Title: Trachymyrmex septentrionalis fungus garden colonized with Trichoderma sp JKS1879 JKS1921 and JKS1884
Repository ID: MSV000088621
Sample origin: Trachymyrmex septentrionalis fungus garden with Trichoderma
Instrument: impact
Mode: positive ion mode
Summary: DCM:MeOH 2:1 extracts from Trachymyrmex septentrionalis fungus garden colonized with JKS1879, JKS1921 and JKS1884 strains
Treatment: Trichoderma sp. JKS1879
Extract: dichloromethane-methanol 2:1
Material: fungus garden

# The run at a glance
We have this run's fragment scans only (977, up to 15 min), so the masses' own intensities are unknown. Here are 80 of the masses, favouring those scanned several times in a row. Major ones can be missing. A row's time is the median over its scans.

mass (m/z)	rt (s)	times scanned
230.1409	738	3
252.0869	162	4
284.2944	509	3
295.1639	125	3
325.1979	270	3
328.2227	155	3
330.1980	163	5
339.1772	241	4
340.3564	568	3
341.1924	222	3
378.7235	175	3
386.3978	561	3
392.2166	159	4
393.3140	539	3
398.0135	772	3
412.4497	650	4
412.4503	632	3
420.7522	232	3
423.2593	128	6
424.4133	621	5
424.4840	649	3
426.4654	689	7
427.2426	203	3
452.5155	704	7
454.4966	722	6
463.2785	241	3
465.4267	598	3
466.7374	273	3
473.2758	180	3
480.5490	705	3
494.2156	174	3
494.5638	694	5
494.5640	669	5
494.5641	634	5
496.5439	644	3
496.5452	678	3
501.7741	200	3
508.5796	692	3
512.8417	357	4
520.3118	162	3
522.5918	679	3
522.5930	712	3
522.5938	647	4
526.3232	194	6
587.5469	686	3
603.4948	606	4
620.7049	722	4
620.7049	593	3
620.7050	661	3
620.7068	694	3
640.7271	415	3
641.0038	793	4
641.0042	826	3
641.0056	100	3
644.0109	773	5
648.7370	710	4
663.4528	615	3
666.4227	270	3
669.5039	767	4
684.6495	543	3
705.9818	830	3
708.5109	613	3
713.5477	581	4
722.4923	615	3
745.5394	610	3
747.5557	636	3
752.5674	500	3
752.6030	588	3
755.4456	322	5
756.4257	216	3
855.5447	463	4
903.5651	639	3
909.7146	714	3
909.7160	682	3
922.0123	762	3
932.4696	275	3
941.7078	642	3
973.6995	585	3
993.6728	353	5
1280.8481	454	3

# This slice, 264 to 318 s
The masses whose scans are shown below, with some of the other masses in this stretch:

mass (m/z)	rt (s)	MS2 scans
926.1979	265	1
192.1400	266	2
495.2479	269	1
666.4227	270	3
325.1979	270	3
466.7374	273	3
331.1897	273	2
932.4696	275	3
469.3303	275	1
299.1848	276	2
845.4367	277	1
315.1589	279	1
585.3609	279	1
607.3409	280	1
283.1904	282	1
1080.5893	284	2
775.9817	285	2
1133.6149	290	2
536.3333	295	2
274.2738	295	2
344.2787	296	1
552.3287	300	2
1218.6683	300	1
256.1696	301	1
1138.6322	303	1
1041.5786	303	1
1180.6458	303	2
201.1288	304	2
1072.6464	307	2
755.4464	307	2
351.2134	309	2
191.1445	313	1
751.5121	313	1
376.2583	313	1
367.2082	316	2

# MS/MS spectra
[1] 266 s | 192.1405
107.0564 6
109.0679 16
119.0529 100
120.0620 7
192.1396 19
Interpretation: Tentative formulas, best first: C9H22NOS+ 0.33.

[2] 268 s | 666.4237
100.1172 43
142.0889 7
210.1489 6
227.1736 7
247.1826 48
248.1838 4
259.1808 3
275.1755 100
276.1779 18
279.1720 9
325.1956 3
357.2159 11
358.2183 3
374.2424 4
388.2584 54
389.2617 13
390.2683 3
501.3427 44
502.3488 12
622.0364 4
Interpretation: Likely formula C37H55N5O6 ([M+H]+, ion C37H56N5O6+). Class: Carboxylic acids and derivatives.
Fragment ions: m/z 247.1826 C15H23N2O+; m/z 279.1720 C15H23N2O3+; m/z 357.2159 C16H29N4O5+; m/z 388.2584 C17H34N5O5+

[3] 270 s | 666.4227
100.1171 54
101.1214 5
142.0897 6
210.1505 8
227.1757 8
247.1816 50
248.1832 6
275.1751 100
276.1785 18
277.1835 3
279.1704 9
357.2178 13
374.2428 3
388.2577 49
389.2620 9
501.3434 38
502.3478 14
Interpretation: Likely formula C37H55N5O6 ([M+H]+, ion C37H56N5O6+).
Fragment ions: m/z 210.1505 C12H20NO2+; m/z 227.1757 C12H23N2O2+; m/z 247.1816 C15H23N2O+; m/z 388.2577 C17H34N5O5+; m/z 501.3434 C28H45N4O4+

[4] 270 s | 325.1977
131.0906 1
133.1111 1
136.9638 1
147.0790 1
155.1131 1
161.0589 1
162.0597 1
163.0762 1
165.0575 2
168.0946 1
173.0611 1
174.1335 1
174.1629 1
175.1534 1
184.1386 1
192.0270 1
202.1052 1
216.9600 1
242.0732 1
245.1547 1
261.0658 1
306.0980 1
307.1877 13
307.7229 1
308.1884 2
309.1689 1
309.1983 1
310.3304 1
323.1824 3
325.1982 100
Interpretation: Ion formula probably C16H30NaO5+.
Fragment ions: m/z 147.0790 C8H12NaO+; m/z 307.1877 C16H28NaO4+; m/z 309.1689 C15H26NaO5+; m/z 325.1982 C16H30NaO5+ precursor

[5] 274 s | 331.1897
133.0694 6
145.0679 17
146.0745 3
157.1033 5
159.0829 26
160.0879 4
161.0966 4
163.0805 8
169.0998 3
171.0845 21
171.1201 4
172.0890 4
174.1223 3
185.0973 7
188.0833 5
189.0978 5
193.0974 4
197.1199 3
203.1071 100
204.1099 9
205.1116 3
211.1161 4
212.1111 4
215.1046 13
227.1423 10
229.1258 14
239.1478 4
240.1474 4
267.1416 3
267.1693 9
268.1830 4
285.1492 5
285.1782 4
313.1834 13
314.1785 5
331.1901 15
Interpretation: Likely formula C20H26O4 ([M+H]+, ion C20H27O4+). A better scan would help confirm this.
Ranked candidates for C20H26O4 [M+H]+: 15-Hydroxy-7-oxodehydroabietic acid, CC(C)(O)c1ccc2c(c1)C(=O)CC1C(C)(C(=O)O)CCCC21C, p=38%; not listed, p=62%
Fragment ions: m/z 161.0966 C11H13O+; m/z 185.0973 C13H13O+; m/z 203.1071 C13H15O2+; m/z 285.1492 C18H21O3+; m/z 313.1834 C20H25O3+; m/z 331.1901 C20H27O4+ precursor

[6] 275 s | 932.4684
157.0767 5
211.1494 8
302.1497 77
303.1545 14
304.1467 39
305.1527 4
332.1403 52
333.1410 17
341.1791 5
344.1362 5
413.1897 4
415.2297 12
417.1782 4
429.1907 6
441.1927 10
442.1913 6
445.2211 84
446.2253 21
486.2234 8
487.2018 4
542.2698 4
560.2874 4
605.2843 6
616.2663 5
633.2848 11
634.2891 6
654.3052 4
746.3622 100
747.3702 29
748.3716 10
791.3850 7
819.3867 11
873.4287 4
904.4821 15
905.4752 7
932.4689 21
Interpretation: Losses from the precursor: CO to 904.4821. Small ions: 157.0767 C10H9N2+.

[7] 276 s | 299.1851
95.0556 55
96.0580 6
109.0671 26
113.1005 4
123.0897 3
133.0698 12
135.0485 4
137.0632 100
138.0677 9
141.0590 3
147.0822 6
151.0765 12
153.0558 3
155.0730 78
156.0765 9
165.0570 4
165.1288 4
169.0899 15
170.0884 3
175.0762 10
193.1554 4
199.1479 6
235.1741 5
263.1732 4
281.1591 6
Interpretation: Likely formula C16H26O5 ([M+H]+, ion C16H27O5+). Much of the strong signal is not assigned to this ion.

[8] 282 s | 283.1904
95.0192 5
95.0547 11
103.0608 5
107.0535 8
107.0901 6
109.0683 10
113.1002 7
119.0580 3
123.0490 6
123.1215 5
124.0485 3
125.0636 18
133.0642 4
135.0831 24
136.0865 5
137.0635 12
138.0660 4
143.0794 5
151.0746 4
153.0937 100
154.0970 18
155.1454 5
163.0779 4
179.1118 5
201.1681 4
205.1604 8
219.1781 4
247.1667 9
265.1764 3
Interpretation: Composition C16H27O4+; not identified further. Much of the strong signal is not assigned to this ion.

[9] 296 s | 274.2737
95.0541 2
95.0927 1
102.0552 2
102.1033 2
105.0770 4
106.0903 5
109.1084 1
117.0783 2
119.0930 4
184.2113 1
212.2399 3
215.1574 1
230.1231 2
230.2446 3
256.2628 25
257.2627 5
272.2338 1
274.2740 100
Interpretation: Composition C16H36NO2+; not identified further. A better scan would help confirm this.

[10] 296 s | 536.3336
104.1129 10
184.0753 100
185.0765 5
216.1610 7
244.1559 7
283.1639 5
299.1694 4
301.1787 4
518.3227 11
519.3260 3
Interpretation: Ion formula probably C26H51NO8P+.
Fragment ions: m/z 216.1610 C11H22NO3+; m/z 244.1559 C12H22NO4+; m/z 301.1787 C12H30O6P+

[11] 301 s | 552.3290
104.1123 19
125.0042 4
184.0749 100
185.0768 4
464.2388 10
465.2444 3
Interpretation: A weak lead: LPC 18:2;O2, C26H50NO9P, [M+H]+. A better scan would help confirm this.
Fragment ions: m/z 184.0749 C5H15NO4P+

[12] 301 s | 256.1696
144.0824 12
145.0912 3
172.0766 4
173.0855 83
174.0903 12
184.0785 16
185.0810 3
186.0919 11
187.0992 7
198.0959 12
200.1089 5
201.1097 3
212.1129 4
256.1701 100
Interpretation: Tentative formulas, best first: C17H22NO+ 0.92. If right, neutral C17H21NO, [M+H]+. If C17H22NO+: fragments: 200.1089 C13H14NO+, 186.0919 C12H12NO+, 172.0766 C11H10NO+, 144.0824 C10H10N+.

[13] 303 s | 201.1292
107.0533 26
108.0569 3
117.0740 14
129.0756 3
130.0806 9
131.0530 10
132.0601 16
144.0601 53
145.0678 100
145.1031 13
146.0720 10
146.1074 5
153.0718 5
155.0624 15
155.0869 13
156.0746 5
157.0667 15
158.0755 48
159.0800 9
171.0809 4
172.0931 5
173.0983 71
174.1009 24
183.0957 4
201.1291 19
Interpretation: Losses from the precursor: C2H4 to 173.0983, C4H8 to 145.0678. Small ions: 155.0869 C12H11+, 145.1031 C11H13+.

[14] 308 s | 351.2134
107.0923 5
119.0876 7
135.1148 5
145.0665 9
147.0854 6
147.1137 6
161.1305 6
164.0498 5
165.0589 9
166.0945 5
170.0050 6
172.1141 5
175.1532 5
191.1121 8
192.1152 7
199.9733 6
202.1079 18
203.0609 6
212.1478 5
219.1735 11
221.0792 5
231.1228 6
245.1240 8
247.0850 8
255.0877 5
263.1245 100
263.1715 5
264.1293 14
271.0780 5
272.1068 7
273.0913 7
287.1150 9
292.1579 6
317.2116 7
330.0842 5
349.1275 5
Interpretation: Ion formula probably C18H32NaO5+. A better scan would help confirm this.

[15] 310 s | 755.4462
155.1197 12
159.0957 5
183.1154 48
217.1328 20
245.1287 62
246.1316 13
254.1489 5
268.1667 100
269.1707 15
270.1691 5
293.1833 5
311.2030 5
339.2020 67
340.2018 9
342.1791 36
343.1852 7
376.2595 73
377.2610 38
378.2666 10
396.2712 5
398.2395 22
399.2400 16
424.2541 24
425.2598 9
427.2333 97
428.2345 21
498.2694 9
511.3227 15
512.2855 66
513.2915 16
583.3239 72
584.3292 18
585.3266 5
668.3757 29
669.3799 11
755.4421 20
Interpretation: Small ions: 155.1197 C8H15N2O+. Tentative formulas, best first: C42H63N2O10+ 0.17.

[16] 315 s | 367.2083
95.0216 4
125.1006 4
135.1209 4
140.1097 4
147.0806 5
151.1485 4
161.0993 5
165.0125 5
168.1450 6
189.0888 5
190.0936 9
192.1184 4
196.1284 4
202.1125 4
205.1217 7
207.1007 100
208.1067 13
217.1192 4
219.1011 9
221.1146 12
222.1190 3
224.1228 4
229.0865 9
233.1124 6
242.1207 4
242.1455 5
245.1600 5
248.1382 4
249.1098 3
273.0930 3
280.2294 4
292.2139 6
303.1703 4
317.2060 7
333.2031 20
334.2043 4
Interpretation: Ion formula probably C18H32NaO6+.
Fragment ions: m/z 147.0806 C10H11O+; m/z 151.1485 C11H19+; m/z 189.0888 C10H14NaO2+; m/z 205.1217 C11H18NaO2+; m/z 207.1007 C10H16NaO3+; m/z 219.1011 C11H16NaO3+; m/z 221.1146 C11H18NaO3+

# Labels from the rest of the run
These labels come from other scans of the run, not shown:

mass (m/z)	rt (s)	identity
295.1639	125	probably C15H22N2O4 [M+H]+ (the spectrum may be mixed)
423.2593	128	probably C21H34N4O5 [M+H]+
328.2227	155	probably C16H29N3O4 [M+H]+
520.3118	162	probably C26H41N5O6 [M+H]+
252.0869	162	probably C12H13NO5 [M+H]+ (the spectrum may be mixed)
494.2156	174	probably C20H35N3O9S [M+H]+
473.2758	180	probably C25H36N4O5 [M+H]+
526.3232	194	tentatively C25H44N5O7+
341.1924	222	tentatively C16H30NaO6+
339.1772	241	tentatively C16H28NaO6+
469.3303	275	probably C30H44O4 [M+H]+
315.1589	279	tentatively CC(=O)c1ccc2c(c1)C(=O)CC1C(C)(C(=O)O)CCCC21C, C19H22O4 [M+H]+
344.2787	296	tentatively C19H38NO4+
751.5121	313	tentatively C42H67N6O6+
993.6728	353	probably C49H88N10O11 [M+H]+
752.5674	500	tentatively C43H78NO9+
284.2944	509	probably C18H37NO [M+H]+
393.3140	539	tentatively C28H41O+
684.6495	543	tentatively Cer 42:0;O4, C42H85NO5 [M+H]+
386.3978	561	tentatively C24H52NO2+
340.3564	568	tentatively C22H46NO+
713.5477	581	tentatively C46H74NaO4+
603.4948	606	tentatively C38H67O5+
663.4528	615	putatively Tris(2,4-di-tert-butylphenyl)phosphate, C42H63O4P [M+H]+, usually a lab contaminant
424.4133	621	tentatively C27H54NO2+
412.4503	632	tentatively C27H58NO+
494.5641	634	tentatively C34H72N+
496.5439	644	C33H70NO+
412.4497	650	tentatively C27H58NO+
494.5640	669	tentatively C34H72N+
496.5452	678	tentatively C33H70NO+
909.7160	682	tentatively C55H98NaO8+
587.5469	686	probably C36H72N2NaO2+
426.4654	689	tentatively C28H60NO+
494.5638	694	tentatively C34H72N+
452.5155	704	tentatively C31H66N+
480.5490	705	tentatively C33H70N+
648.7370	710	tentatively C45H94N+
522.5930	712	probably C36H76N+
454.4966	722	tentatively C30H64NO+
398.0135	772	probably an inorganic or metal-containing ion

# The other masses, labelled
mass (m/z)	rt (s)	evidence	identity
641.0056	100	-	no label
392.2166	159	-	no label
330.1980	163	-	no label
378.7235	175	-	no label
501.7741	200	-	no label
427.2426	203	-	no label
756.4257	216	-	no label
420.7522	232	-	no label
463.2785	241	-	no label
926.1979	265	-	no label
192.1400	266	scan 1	no label
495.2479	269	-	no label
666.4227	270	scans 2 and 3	probably C37H55N5O6 [M+H]+
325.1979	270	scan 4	tentatively C16H30NaO5+
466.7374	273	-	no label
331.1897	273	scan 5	probably C20H26O4 [M+H]+
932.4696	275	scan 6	no label
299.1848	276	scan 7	probably C16H26O5 [M+H]+ (the spectrum may be mixed)
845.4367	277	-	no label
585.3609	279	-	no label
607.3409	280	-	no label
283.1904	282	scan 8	probably C16H27O4+ (the spectrum may be mixed)
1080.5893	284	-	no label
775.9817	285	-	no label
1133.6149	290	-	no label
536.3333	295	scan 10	tentatively C26H51NO8P+
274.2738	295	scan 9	probably C16H36NO2+
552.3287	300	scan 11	tentatively LPC 18:2;O2, C26H50NO9P [M+H]+
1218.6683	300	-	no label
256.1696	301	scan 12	no label
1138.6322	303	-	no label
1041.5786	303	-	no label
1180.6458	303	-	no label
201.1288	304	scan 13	no label
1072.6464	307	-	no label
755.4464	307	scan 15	no label
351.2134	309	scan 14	tentatively C18H32NaO5+
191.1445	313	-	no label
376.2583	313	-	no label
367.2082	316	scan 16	tentatively C18H32NaO6+
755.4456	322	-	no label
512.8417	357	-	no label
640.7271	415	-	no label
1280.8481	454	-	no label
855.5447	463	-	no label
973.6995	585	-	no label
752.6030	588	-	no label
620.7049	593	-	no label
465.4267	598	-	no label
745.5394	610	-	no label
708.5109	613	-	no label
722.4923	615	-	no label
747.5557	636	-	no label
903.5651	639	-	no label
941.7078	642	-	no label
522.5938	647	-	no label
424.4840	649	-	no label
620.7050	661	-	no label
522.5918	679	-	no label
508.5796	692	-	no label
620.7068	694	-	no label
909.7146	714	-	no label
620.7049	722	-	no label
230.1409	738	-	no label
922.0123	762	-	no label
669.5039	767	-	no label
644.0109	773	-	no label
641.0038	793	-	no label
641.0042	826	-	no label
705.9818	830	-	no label